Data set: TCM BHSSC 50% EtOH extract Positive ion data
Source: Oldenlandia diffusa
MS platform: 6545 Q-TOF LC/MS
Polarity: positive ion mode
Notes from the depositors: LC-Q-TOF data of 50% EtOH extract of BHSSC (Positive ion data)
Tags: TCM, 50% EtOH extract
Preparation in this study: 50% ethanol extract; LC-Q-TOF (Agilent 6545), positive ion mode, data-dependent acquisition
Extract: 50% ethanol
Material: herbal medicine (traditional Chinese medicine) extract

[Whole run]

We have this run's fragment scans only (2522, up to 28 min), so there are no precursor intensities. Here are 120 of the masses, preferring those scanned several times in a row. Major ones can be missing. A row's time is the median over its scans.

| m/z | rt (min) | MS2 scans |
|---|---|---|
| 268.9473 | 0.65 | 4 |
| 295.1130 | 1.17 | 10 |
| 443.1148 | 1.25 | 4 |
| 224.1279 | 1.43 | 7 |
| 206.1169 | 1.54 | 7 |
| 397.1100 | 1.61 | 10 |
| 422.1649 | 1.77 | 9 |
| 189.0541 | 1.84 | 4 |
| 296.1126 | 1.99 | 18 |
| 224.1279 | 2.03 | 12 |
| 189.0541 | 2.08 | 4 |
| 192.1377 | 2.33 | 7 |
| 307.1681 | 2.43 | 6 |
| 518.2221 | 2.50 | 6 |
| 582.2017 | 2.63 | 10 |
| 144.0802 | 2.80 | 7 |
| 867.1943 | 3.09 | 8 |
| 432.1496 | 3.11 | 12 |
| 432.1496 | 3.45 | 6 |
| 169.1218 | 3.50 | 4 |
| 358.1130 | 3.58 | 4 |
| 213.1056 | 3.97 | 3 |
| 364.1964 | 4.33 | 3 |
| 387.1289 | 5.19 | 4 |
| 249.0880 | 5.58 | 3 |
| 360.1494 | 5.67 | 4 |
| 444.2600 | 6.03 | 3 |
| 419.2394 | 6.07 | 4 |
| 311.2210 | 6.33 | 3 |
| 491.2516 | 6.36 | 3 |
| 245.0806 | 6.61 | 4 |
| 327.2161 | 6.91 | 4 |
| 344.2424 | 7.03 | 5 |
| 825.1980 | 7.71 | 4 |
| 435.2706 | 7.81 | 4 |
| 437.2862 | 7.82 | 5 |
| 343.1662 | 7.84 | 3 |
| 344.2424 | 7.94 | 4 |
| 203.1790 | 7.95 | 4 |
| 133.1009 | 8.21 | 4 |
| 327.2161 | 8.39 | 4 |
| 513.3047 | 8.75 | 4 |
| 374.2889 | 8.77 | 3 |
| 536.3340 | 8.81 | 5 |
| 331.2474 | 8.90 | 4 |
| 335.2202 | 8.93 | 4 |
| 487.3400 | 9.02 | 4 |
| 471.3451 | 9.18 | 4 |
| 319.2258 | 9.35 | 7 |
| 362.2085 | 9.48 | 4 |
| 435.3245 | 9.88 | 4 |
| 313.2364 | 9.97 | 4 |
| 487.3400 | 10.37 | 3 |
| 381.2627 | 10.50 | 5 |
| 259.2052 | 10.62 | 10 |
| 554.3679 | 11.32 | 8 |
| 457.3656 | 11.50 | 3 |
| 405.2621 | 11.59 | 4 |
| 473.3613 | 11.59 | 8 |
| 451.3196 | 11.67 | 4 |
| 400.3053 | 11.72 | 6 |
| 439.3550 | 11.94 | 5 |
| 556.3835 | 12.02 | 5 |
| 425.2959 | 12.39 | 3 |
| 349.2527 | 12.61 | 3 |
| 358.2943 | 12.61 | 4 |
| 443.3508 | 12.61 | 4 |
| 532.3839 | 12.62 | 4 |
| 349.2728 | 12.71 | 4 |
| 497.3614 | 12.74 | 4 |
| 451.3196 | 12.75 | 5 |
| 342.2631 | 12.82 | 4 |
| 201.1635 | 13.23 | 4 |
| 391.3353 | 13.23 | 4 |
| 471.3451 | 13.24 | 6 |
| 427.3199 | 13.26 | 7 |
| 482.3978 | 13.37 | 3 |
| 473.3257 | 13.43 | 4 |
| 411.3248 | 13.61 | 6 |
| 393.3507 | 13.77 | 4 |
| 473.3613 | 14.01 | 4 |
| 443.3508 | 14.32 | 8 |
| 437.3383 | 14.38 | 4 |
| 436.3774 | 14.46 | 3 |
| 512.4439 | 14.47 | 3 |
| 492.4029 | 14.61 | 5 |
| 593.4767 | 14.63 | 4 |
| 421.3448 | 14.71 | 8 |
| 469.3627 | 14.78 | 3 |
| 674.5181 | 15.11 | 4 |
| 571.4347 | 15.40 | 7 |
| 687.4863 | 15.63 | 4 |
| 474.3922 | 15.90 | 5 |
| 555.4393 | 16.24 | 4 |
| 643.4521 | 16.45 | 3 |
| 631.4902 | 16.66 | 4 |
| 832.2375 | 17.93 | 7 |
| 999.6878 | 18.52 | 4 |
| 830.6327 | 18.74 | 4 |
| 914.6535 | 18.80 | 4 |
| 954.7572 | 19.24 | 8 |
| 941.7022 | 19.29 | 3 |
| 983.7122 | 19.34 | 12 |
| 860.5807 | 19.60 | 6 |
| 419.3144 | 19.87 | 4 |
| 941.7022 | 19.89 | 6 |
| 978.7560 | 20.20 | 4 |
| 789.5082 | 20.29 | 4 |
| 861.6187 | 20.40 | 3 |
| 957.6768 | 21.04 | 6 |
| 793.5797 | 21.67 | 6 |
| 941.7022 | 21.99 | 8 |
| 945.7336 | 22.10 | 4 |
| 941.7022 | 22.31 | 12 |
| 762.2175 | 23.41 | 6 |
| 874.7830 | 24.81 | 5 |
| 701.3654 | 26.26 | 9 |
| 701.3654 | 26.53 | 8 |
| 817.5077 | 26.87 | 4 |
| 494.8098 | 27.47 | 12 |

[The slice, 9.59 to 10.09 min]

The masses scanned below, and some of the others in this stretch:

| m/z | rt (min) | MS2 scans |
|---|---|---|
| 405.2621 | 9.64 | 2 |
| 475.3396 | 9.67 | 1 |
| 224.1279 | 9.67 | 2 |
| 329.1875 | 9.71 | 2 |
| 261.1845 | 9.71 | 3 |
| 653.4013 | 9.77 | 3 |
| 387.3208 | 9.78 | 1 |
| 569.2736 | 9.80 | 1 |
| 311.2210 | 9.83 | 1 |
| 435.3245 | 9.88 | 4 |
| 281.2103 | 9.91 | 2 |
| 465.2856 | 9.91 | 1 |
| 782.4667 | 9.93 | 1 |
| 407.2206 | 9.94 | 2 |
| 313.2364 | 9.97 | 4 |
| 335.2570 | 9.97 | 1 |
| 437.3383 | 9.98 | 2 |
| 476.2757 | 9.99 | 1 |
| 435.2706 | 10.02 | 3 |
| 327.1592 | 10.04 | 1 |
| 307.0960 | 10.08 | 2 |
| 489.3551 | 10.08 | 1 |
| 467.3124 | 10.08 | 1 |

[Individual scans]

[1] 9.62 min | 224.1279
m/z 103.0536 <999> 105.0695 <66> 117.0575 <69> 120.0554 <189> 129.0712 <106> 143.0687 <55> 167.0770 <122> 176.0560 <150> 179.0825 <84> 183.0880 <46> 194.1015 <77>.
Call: Best ion formula, uncertain: C12H18NO3+. Confidence 0.65.
Annotated peaks: 143.0687: C7H11O3+ loss of C5H7N; 105.0695: C8H9+ loss of C4H9NO3; 103.0536: C8H7+ loss of C4H11NO3

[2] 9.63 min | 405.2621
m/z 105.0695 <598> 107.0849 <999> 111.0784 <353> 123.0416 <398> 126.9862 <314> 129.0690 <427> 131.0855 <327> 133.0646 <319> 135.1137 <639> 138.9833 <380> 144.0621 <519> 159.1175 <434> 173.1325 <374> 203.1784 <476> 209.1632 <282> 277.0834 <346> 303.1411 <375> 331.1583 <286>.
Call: Best ion formula, uncertain: C24H37O5+. Much of the strong signal is not assigned to this ion.

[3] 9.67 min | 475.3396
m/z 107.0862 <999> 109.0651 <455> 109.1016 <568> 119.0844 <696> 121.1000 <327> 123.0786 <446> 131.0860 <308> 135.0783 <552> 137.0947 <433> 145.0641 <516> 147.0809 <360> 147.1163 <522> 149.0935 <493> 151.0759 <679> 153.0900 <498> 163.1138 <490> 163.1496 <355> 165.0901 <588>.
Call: Low-mass fragments fit 147.1163 C11H15+, 131.0860 C10H11+, 109.1016 C8H13+, 107.0862 C8H11+. Ranked ion formulas (unconfirmed): C27H48NaO5+, score 0.08.

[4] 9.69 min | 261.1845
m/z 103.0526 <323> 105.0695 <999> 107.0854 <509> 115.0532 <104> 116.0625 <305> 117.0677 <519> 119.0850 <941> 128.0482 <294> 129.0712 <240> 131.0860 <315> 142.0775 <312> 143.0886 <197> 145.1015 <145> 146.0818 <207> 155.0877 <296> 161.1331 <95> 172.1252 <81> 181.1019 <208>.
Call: Composition C17H25O2+; not identified further. Confidence 0.96.
Annotated peaks: 181.1019: C14H13+; 161.1331: C12H17+ loss of C5H8O2; 145.1015: C11H13+ loss of C6H12O2; 131.0860: C10H11+ loss of C7H14O2; 119.0850: C9H11+ loss of C8H14O2; 115.0532: C9H7+ loss of C8H18O2; 107.0854: C8H11+ loss of C9H14O2; 105.0695: C8H9+ loss of C9H16O2; 103.0526: C8H7+ loss of C9H18O2

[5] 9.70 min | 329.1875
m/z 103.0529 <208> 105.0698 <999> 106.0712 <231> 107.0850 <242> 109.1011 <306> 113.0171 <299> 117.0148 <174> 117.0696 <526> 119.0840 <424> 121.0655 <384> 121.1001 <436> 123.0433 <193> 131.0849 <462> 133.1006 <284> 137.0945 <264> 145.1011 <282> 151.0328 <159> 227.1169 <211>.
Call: Low-mass fragments fit 145.1011 C11H13+, 131.0849 C10H11+, 121.0655 C8H9O+, 117.0696 C9H9+, 109.1011 C8H13+, 107.0850 C8H11+, 105.0698 C8H9+.

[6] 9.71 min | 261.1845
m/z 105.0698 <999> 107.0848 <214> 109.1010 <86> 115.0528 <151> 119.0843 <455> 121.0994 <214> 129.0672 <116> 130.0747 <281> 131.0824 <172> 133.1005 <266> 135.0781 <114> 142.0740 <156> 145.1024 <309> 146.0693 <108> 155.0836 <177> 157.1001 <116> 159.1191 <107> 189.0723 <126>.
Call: Best ion formula, uncertain: C17H25O2+. Confidence 0.70.
Annotated peaks: 157.1001: C12H13+ loss of C5H12O2; 119.0843: C9H11+ loss of C8H14O2; 115.0528: C9H7+ loss of C8H18O2; 109.1010: C8H13+ loss of C9H12O2; 107.0848: C8H11+ loss of C9H14O2; 105.0698: C8H9+ loss of C9H16O2

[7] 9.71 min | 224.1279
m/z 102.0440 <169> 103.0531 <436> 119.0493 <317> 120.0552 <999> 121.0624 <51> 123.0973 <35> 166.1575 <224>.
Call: Composition C12H18NO3+; not identified further. Confidence 0.96.
Annotated peaks: 119.0493: C8H7O+ loss of C4H11NO2; 103.0531: C8H7+ loss of C4H11NO3

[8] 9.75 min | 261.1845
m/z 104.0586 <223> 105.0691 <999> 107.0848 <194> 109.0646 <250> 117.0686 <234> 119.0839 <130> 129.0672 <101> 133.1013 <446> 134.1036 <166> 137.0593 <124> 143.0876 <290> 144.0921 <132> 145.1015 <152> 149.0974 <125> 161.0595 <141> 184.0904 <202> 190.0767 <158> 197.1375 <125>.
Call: Best ion formula, uncertain: C17H25O2+. Confidence 0.81.
Annotated peaks: 161.0595: C10H9O2+ loss of C7H16; 145.1015: C11H13+ loss of C6H12O2; 137.0593: C8H9O2+ loss of C9H16; 119.0839: C9H11+ loss of C8H14O2; 117.0686: C9H9+ loss of C8H16O2; 109.0646: C7H9O+ loss of C10H16O; 107.0848: C8H11+ loss of C9H14O2; 105.0691: C8H9+ loss of C9H16O2

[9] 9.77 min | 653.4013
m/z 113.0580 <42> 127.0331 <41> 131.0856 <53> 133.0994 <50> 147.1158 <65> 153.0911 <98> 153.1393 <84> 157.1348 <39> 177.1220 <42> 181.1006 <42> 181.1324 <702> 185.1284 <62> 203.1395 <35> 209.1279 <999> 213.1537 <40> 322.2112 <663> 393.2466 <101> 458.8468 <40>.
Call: Low-mass fragments fit 153.1393 C9H17N2+, 131.0856 C10H11+.

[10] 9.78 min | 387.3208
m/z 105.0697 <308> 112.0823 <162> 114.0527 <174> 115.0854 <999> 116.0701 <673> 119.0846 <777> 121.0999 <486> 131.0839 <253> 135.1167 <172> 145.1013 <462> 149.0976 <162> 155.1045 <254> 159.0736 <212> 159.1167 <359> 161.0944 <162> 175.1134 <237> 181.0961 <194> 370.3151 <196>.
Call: Low-mass fragments fit 159.1167 C12H15+, 145.1013 C11H13+, 135.1167 C10H15+, 116.0701 C5H10NO2+, 115.0854 C5H11N2O+, 105.0697 C8H9+. Ranked ion formulas (unconfirmed): C21H43N2O4+, score 0.35.

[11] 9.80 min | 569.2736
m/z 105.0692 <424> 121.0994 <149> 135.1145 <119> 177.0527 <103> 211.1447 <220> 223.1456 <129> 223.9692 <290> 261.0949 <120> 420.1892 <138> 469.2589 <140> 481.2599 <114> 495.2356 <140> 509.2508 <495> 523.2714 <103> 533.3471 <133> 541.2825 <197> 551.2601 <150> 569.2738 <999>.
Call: Neutral losses: H2O to 551.2601, C2H4O2 to 509.2508.

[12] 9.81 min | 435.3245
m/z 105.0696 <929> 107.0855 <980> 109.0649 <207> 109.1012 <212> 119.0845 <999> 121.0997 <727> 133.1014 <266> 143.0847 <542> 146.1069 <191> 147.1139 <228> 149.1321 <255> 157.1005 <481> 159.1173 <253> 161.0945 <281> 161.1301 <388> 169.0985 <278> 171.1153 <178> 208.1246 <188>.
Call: Best ion formula, uncertain: C30H43O2+. A better scan would help confirm this. Confidence 0.82.
Annotated peaks: 171.1153: C13H15+; 161.0945: C11H13O+; 159.1173: C12H15+; 157.1005: C12H13+; 149.1321: C11H17+; 143.0847: C11H11+; 119.0845: C9H11+; 109.1012: C8H13+; 109.0649: C7H9O+; 107.0855: C8H11+; 105.0696: C8H9+

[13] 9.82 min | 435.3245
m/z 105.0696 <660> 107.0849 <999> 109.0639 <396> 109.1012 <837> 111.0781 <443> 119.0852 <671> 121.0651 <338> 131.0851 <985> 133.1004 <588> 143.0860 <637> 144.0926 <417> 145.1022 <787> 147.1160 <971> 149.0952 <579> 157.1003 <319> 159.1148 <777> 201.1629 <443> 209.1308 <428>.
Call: Best ion formula, uncertain: C30H43O2+. Confidence 0.59.
Annotated peaks: 209.1308: C16H17+; 201.1629: C15H21+; 157.1003: C12H13+; 149.0952: C10H13O+; 147.1160: C11H15+; 143.0860: C11H11+; 131.0851: C10H11+; 121.0651: C8H9O+; 119.0852: C9H11+; 109.1012: C8H13+; 109.0639: C7H9O+; 107.0849: C8H11+; 105.0696: C8H9+

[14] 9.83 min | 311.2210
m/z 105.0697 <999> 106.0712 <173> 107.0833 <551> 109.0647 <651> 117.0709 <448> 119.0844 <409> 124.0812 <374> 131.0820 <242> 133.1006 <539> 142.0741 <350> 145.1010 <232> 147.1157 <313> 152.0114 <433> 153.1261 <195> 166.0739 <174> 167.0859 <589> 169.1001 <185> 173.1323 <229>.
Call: Likely formula C18H30O4 ([M+H]+, ion C18H31O4+). Confidence 0.72.
Annotated peaks: 169.1001: C13H13+; 167.0859: C13H11+; 153.1261: C10H17O+ loss of C8H14O3; 147.1157: C11H15+ loss of C7H16O4; 145.1010: C11H13+; 119.0844: C9H11+ loss of C9H20O4; 117.0709: C9H9+; 109.0647: C7H9O+; 105.0697: C8H9+

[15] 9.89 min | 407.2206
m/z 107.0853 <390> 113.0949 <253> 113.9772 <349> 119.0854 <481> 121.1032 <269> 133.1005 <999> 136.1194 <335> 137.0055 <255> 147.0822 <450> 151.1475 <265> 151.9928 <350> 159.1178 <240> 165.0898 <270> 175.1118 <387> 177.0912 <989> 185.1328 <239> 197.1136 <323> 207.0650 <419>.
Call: Low-mass fragments fit 151.1475 C11H19+, 119.0854 C9H11+, 107.0853 C8H11+.

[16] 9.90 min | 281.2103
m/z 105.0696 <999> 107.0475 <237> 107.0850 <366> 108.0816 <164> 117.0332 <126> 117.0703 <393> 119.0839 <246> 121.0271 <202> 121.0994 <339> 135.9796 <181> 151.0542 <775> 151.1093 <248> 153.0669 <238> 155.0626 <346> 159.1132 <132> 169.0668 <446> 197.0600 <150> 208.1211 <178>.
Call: Best ion formula, uncertain: C17H29O3+. Confidence 0.71.
Annotated peaks: 121.0271: C7H5O2+; 119.0839: C9H11+ loss of C8H18O3; 117.0703: C9H9+; 117.0332: C8H5O+; 107.0850: C8H11+ loss of C9H18O3; 107.0475: C7H7O+ loss of C10H22O2; 105.0696: C8H9+ loss of C9H20O3

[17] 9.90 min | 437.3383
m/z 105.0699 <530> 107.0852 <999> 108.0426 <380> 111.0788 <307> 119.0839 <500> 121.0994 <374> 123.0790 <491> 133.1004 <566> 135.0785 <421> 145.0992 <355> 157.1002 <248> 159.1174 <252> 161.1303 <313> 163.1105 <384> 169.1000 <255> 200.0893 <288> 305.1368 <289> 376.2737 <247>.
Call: Best ion formula, uncertain: C30H45O2+. This ion alone may not settle the call. Confidence 0.54.
Annotated peaks: 169.1000: C13H13+; 163.1105: C11H15O+; 159.1174: C12H15+; 157.1002: C12H13+; 145.0992: C11H13+; 123.0790: C8H11O+; 119.0839: C9H11+; 111.0788: C7H11O+; 107.0852: C8H11+; 105.0699: C8H9+

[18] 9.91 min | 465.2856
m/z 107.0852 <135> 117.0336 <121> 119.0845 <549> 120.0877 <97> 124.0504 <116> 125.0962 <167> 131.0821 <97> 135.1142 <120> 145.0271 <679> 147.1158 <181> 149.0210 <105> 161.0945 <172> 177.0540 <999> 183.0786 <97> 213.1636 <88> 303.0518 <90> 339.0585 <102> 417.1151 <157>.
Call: Low-mass fragments fit 107.0852 C8H11+. Ranked ion formulas (unconfirmed): C27H37N4O3+, score 0.15.

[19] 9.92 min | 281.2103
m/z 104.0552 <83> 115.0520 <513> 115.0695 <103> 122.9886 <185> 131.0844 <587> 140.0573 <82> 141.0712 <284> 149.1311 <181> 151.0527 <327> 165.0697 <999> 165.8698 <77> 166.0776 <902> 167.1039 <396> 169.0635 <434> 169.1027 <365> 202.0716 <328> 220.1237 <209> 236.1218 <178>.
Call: Best ion formula, uncertain: C17H29O3+. A better scan would help confirm this. Much of the strong signal is not assigned to this ion.

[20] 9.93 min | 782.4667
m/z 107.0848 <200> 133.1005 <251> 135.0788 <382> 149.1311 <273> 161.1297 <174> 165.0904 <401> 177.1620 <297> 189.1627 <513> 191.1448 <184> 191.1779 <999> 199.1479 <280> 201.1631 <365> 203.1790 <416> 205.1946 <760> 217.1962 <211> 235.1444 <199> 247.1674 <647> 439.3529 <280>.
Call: Likely formula C41H64O13 ([M+NH4]+, ion C41H68NO13+). Confidence 0.80.
Annotated peaks: 439.3529: C30H47O2+; 247.1674: C16H23O2+; 217.1962: C16H25+; 205.1946: C15H25+; 203.1790: C15H23+; 201.1631: C15H21+; 199.1479: C15H19+; 191.1779: C14H23+; 189.1627: C14H21+; 177.1620: C13H21+; 165.0904: C10H13O2+; 149.1311: C11H17+; 135.0788: C9H11O+; 107.0848: C8H11+
Structure candidates for C41H64O13 [M+NH4]+, most likely first: 0.19 Momordin Ic, CC1(C)CCC2(C(=O)O)CCC3(C)C(=CCC4C5(C)CCC(OC6OC(C(=O)O)C(O)C(OC7OCC(O)C(O)C7O)C6O)C(C)(C)C5CCC43C)C2C1; 0.14 Narcissiflorine, CC1(C)CCC2(C(=O)O)CCC3(C)C(=CCC4C5(C)CCC(OC6OC(C(=O)O)C(OC7OC(CO)C(O)C7O)C(O)C6O)C(C)(C)C5CCC43C)C2C1; 0.67 not listed

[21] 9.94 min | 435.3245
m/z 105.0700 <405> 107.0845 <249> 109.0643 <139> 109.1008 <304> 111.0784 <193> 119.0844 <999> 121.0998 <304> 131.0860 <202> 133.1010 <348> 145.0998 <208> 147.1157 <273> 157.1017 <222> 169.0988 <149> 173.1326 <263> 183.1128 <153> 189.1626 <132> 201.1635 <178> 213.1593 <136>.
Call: Best ion formula, uncertain: C30H43O2+. Confidence 0.81.
Annotated peaks: 201.1635: C15H21+; 189.1626: C14H21+; 173.1326: C13H17+; 157.1017: C12H13+; 147.1157: C11H15+; 145.0998: C11H13+; 131.0860: C10H11+; 119.0844: C9H11+; 109.1008: C8H13+; 109.0643: C7H9O+; 107.0845: C8H11+; 105.0700: C8H9+

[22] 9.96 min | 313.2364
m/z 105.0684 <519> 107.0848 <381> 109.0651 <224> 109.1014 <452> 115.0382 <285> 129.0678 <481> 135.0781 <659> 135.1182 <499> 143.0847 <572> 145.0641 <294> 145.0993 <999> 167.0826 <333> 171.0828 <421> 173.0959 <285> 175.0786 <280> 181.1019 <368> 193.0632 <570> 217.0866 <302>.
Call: Best ion formula, uncertain: C18H33O4+. This ion alone may not settle the call. Much of the strong signal is not assigned to this ion.

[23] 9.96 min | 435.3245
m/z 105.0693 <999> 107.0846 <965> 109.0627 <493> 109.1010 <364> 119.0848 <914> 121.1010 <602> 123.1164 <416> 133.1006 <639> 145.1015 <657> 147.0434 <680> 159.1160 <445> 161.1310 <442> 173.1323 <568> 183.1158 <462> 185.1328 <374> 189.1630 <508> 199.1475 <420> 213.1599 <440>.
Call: Best ion formula, uncertain: C30H43O2+. Confidence 0.85.
Annotated peaks: 199.1475: C15H19+; 189.1630: C14H21+; 185.1328: C14H17+; 183.1158: C14H15+; 173.1323: C13H17+; 161.1310: C12H17+; 159.1160: C12H15+; 147.0434: C9H7O2+; 145.1015: C11H13+; 123.1164: C9H15+; 119.0848: C9H11+; 109.1010: C8H13+; 107.0846: C8H11+; 105.0693: C8H9+

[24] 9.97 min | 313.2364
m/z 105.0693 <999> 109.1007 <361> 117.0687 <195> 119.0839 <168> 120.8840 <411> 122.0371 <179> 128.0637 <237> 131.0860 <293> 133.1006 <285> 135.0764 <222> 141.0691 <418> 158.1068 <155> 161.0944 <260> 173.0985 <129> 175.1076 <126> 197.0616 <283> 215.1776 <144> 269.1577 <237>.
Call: Best ion formula, uncertain: C18H33O4+. Confidence 0.59.
Annotated peaks: 215.1776: C16H23+; 161.0944: C11H13O+; 141.0691: C11H9+; 131.0860: C10H11+; 119.0839: C9H11+; 117.0687: C9H9+; 109.1007: C8H13+; 105.0693: C8H9+

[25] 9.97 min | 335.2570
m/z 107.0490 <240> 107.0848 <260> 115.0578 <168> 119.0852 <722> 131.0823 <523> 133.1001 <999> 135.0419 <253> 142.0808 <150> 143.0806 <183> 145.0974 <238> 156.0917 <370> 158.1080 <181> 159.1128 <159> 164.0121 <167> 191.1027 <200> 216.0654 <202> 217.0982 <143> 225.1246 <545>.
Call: Best ion formula, uncertain: C21H35O3+. Much of the strong signal is not assigned to this ion.

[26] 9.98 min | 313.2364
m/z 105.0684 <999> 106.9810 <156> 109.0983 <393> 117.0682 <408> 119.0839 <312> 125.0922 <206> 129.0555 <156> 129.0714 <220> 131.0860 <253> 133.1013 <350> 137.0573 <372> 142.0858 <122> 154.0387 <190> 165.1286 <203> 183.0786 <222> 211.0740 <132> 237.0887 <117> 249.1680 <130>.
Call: Best ion formula, uncertain: C18H33O4+. This ion alone may not settle the call. Confidence 0.85.
Annotated peaks: 131.0860: C10H11+; 129.0555: C6H9O3+ loss of C12H24O; 119.0839: C9H11+; 117.0682: C9H9+; 105.0684: C8H9+

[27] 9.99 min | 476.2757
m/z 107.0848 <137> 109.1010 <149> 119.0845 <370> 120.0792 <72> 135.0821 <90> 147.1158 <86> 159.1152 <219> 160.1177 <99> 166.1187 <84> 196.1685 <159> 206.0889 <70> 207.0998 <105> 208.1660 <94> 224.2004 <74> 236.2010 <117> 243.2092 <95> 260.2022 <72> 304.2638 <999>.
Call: Best ion formula, uncertain: C23H43NO7P+. Confidence 0.57.
Annotated peaks: 304.2638: C20H34NO+ loss of C3H9O6P; 260.2022: C17H26NO+; 243.2092: C18H27+; 236.2010: C15H26NO+; 224.2004: C14H26NO+; 207.0998: C12H15O3+; 196.1685: C12H22NO+; 159.1152: C12H15+; 147.1158: C11H15+; 120.0792: C8H10N+; 119.0845: C9H11+; 109.1010: C8H13+; 107.0848: C8H11+
Structure candidates for C23H42NO7P [M+H]+, most likely first: 0.44 GP-NAE 18:3, CCCCCC=CCC=CCC=CCCCCC(=O)NCCOP(=O)(O)OCC(O)CO; 0.56 not listed

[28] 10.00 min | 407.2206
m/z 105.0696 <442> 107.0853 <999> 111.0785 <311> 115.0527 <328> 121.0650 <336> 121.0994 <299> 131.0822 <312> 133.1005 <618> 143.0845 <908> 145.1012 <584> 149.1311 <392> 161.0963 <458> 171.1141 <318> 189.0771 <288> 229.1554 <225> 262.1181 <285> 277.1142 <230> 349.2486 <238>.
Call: Low-mass fragments fit 145.1012 C11H13+, 107.0853 C8H11+, 105.0696 C8H9+.

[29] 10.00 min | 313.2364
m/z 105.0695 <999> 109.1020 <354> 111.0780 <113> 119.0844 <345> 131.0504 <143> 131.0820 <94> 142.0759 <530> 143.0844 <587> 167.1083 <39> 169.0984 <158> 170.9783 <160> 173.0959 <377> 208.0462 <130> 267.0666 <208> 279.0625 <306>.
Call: Best ion formula, uncertain: C18H33O4+. This ion alone may not settle the call. Confidence 0.72.
Annotated peaks: 143.0844: C11H11+; 119.0844: C9H11+; 109.1020: C8H13+; 105.0695: C8H9+

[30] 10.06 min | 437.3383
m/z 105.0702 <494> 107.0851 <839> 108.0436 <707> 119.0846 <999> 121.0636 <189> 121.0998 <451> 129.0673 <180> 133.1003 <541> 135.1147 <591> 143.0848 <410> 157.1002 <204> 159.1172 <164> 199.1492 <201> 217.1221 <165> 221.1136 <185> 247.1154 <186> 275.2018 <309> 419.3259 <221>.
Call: Neutral losses: H2O to 419.3259. Ranked ion formulas (unconfirmed): C25H45N2O4+, score 0.75. If right, neutral C25H44N2O4, [M+H]+. Assuming C25H45N2O4+: assigned ions: 419.3259 C25H43N2O3+, 275.2018 C18H27O2+, 217.1221 C14H17O2+, 199.1492 C15H19+, 159.1172 C12H15+, 157.1002 C12H13+, 143.0848 C11H11+, 121.0636 C8H9O+, 119.0846 C9H11+, 108.0436 C6H6NO+, 107.0851 C8H11+, 105.0702 C8H9+.

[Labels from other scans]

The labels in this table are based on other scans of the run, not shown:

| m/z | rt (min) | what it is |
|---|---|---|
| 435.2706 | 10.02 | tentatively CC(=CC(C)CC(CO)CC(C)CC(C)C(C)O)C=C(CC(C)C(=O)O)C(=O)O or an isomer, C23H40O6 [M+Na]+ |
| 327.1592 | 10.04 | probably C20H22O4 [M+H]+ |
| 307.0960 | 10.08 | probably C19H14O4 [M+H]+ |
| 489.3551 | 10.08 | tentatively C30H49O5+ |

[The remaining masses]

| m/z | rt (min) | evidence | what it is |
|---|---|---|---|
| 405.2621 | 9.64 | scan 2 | tentatively C24H37O5+ (the spectrum may be mixed) |
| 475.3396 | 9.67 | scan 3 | not assigned |
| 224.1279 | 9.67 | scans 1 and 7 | tentatively C12H18NO3+ |
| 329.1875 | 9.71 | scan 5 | not assigned |
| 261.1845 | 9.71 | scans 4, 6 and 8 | C17H25O2+ |
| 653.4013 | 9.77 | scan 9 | not assigned |
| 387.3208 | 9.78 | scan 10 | not assigned |
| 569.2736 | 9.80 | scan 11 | not assigned |
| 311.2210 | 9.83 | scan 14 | probably C18H30O4 [M+H]+ |
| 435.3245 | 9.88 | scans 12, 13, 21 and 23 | tentatively C30H43O2+ |
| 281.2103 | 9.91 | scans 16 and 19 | tentatively C17H29O3+ |
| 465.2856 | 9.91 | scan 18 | not assigned |
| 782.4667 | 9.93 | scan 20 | probably C41H64O13 [M+NH4]+ |
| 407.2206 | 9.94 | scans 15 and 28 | not assigned |
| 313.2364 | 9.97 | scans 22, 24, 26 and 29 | tentatively C18H33O4+ (the spectrum may be mixed) |
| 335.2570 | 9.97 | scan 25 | tentatively C21H35O3+ (the spectrum may be mixed) |
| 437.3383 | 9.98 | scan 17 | tentatively C30H45O2+ |
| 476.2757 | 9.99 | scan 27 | tentatively C23H43NO7P+ |
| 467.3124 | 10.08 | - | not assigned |